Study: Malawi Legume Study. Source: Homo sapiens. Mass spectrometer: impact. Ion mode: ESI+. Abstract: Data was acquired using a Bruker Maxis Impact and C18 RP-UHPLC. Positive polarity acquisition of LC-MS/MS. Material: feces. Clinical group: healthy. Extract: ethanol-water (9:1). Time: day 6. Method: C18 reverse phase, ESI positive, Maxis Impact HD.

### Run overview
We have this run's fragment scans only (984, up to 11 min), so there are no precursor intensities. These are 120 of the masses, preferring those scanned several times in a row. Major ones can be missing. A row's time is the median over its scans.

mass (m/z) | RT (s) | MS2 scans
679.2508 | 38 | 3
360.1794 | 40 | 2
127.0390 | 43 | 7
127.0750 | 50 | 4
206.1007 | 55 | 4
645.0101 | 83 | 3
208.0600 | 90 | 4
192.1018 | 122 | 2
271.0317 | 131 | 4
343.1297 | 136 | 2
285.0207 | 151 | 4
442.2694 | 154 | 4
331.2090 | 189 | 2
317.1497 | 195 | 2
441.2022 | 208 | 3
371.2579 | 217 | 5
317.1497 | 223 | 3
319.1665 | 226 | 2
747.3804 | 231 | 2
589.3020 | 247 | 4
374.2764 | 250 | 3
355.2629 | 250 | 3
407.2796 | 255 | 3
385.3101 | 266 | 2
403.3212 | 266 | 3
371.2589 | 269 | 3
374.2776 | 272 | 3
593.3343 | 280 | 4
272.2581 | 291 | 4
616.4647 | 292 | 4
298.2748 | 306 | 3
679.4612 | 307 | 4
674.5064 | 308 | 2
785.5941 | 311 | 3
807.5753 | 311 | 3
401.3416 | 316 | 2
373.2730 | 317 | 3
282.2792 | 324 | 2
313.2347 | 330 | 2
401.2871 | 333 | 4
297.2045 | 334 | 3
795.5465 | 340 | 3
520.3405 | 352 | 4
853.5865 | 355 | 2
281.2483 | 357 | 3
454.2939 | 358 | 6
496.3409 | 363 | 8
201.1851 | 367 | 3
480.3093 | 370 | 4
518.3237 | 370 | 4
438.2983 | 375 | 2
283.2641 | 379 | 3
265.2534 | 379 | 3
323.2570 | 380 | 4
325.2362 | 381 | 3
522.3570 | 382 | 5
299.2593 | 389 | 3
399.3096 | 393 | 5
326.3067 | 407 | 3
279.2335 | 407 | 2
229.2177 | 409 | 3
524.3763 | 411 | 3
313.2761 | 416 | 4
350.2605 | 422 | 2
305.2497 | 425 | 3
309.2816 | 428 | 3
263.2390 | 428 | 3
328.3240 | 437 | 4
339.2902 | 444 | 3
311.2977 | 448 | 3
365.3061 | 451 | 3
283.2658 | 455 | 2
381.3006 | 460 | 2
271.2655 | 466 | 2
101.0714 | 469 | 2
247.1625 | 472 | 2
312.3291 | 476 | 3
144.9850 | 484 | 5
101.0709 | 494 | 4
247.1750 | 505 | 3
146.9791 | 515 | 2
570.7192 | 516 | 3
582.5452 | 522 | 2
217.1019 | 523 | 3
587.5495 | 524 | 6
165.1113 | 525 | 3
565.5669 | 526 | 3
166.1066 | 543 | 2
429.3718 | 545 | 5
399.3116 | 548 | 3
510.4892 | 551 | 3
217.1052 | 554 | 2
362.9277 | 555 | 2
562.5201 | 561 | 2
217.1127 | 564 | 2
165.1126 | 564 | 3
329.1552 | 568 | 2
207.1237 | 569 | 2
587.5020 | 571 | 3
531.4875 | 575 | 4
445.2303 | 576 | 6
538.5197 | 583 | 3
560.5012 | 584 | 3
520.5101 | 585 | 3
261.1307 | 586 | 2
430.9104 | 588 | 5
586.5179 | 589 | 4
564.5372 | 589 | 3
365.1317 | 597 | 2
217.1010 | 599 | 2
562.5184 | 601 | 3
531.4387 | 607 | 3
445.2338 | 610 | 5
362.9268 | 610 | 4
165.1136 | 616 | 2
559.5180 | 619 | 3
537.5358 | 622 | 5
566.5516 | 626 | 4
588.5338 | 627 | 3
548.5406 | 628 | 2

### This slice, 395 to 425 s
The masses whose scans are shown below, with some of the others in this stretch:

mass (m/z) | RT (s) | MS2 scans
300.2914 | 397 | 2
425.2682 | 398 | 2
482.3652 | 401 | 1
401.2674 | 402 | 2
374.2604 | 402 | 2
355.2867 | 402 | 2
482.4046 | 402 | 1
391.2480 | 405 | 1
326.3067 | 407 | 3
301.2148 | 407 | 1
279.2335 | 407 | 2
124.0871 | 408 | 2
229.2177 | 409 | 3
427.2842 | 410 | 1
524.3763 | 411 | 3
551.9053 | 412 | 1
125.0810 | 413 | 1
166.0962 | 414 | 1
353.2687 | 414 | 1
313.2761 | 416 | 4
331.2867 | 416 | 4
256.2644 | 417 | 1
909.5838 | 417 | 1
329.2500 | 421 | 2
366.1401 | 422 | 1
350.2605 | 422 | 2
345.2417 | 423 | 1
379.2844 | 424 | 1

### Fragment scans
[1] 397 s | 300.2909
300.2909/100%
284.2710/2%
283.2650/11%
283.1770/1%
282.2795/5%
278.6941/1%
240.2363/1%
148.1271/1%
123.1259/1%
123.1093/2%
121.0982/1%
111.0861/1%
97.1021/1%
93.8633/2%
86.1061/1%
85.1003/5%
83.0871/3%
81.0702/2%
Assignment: Tentatively Palmitoylethanolamide, CCCCCCCCCCCCCCCC(=O)NCCO or a related isomer (C18H37NO2, [M+H]+). Estimated probability 0.58.
Candidates for C18H37NO2 [M+H]+, with the chance of each:
- Palmitoylethanolamide, CCCCCCCCCCCCCCCC(=O)NCCO, p=38%
- not listed, p=62%
Annotated peaks:
- 300.2909: C18H38NO2+ (precursor)
- 283.2650: C18H35O2+ (NH3 lost)
- 282.2795: C18H36NO+ (H2O lost)
- 97.1021: C7H13+
- 85.1003: C6H13+
- 83.0871: C6H11+
- 81.0702: C6H9+

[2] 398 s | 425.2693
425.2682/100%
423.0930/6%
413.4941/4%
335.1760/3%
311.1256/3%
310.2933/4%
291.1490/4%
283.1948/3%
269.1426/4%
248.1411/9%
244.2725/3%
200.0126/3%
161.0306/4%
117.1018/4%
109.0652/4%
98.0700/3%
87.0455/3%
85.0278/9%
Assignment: Ion formula probably C27H37O4+. This scan alone may not settle the call.

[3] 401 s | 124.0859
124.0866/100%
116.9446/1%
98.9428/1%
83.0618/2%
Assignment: Ion formula probably C6H10N3+. This scan alone may not settle the call.

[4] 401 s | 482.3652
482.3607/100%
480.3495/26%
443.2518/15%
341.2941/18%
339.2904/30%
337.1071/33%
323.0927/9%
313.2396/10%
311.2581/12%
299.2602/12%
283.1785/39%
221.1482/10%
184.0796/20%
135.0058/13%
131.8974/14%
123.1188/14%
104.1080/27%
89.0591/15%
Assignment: The ion is C24H53NO6P+. This scan alone may not settle the call.

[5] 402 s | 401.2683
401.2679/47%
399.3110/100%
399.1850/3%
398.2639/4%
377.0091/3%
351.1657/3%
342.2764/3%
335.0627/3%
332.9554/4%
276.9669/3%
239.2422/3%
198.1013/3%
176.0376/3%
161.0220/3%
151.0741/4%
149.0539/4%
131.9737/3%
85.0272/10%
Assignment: The ion is C23H38NaO4+. This ion alone may not settle the call.

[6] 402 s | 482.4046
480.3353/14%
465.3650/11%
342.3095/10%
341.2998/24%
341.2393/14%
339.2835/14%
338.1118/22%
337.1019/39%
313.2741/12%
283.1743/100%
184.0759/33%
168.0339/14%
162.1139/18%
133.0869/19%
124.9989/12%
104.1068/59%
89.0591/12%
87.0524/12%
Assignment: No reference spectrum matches. No confident formula. Low-mass fragments fit 104.1068 C5H14NO+, 89.0591 C4H9O2+.

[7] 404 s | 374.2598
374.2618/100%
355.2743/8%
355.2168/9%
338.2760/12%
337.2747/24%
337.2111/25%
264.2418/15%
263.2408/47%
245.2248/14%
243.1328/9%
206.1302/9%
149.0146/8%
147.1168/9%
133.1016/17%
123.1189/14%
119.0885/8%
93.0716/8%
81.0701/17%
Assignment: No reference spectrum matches. No confident formula. Low-mass fragments fit 93.0716 C7H9+.

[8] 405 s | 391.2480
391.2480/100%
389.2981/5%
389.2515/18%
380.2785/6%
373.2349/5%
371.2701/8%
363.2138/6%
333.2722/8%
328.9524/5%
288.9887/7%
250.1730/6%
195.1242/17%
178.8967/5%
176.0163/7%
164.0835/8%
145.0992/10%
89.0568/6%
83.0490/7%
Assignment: Ion formula probably C21H36NaO5+. This ion alone may not settle the call.

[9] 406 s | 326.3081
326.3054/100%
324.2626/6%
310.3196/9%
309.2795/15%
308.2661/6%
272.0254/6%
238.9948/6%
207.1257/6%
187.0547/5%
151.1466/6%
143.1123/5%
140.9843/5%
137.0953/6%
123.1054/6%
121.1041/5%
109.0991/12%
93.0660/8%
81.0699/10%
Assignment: Ion formula probably C20H40NO2+.

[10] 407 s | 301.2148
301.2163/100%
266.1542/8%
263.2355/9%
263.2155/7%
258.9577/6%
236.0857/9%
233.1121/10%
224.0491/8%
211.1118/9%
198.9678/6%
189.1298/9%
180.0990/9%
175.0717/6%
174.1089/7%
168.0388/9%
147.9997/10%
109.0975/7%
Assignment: Ion formula probably C20H29O2+. This scan alone may not settle the call.

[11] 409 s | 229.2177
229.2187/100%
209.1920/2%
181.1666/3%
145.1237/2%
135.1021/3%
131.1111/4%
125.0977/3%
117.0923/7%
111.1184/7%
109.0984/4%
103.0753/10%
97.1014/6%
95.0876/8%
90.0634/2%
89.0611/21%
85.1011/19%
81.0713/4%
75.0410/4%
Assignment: Likely formula C14H28O2 ([M+H]+, ion C14H29O2+). Estimated probability 0.94.
Annotated peaks:
- 229.2187: C14H29O2+ (precursor)
- 145.1237: C8H17O2+ (C6H12 lost)
- 125.0977: C8H13O+
- 117.0923: C6H13O2+
- 111.1184: C8H15+
- 103.0753: C5H11O2+
- 97.1014: C7H13+
- 85.1011: C6H13+
- 81.0713: C6H9+

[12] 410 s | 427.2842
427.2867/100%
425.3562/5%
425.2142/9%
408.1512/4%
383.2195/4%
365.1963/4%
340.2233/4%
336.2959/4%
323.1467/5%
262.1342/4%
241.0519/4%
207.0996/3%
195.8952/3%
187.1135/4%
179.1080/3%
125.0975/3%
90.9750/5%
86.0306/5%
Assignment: Ion formula probably C25H40NaO4+. This scan alone may not settle the call.

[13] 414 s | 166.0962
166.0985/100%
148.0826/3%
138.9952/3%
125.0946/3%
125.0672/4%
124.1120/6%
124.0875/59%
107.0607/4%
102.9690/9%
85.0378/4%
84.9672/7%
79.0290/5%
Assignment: Likely formula C8H11N3O ([M+H]+, ion C8H12N3O+). This scan alone may not settle the call. Estimated probability 0.80.
Annotated peaks:
- 166.0985: C8H12N3O+ (precursor)
- 124.0875: C6H10N3+ (C2H2O lost)
- 107.0607: C6H7N2+ (C2H5NO lost)
- 79.0290: C4H3N2+ (C4H9NO lost)

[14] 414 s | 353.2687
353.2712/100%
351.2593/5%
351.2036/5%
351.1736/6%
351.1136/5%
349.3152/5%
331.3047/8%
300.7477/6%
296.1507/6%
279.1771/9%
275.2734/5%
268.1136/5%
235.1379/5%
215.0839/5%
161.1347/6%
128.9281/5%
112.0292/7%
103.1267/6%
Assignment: Ion formula probably C21H37O4+. This scan alone may not settle the call.

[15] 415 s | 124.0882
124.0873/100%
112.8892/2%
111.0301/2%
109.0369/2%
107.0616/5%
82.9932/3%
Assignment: The ion is C6H10N3+. This scan alone may not settle the call.

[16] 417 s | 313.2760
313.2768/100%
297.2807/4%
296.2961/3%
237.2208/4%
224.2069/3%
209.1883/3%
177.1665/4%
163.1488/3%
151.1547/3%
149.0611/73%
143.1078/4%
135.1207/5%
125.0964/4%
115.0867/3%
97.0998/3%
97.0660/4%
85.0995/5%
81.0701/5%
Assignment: Ion formula probably C19H37O3+. This scan alone may not settle the call.

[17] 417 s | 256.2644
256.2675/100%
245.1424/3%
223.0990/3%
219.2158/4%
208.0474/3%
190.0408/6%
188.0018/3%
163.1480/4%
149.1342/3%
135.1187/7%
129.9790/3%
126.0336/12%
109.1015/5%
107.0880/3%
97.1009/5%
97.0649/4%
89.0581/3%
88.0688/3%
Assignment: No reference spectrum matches. No confident formula. Low-mass fragments fit 97.1009 C7H13+.

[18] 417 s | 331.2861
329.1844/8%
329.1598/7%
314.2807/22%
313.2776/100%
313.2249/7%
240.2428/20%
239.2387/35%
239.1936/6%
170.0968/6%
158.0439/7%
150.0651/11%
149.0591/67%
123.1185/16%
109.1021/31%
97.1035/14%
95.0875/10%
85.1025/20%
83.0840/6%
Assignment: A weak lead: MG 16:0, C19H38O4, [M+H]+. Estimated probability 0.64.
Annotated peaks:
- 313.2776: C19H37O3+ (H2O lost)
- 239.2387: C16H31O+ (C3H8O3 lost)
- 123.1185: C9H15+
- 109.1021: C8H13+
- 85.1025: C6H13+
- 83.0840: C6H11+

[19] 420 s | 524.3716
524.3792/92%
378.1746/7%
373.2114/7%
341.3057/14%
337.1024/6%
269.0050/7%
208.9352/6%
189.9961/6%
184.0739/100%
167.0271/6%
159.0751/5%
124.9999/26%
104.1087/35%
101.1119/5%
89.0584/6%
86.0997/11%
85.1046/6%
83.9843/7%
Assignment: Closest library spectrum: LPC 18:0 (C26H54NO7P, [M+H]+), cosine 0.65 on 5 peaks; too weak to name it. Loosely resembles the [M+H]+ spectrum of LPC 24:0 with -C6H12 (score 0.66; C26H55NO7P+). Formula candidates: C26H55NO7P+ 0.20. Low-mass fragments fit 104.1087 C5H14NO+, 89.0584 C4H9O2+.

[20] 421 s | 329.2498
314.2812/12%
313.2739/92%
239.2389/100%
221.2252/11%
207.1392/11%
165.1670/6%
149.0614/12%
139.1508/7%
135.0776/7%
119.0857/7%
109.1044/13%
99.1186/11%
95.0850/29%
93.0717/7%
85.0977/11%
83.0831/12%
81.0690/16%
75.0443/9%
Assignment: The ion is C22H33O2+. This scan alone may not settle the call.

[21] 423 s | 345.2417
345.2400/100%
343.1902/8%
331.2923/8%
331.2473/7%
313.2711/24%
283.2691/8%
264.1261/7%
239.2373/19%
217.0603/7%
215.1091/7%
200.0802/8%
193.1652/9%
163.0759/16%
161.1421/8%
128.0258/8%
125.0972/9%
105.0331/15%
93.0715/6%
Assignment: The ion is C20H34NaO3+. This ion alone may not settle the call.

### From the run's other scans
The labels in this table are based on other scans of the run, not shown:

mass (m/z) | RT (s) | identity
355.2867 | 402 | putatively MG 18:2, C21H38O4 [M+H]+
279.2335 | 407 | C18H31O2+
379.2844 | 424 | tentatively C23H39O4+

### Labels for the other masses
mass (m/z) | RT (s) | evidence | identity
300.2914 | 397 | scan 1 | tentatively Palmitoylethanolamide or an isomer, C18H37NO2 [M+H]+
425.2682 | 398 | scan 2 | tentatively C27H37O4+
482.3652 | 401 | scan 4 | probably C24H53NO6P+
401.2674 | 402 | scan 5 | probably C23H38NaO4+
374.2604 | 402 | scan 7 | not assigned
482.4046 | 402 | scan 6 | not assigned
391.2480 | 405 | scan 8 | tentatively C21H36NaO5+
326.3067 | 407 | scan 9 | tentatively C20H40NO2+
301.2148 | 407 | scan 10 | tentatively C20H29O2+
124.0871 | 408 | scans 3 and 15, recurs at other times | tentatively C6H10N3+ (perhaps background, or a peak's tail)
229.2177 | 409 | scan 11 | probably C14H28O2 [M+H]+
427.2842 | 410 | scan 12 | tentatively C25H40NaO4+
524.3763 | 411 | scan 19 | not assigned
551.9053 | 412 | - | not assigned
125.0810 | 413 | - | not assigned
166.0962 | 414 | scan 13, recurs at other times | probably C8H11N3O [M+H]+ (perhaps background, or a peak's tail)
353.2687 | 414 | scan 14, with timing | tentatively C21H37O4+, though it may just be [M+Na]+ of the molecule that gives 331.2867 (tentatively MG 16:0)
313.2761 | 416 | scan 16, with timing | probably [M+H-H2O]+ of the molecule that gives 331.2867 (tentatively MG 16:0)
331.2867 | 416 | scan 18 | tentatively MG 16:0, C19H38O4 [M+H]+
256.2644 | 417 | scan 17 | not assigned
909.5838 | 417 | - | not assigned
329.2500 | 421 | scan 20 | probably C22H33O2+
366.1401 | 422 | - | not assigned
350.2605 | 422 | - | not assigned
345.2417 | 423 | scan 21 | probably C20H34NaO3+

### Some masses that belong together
- At 416 s, 2 masses probably come from one molecule, tentatively MG 16:0 (C19H38O4): 331.2867 [M+H]+ and 313.2761 [M+H-H2O]+.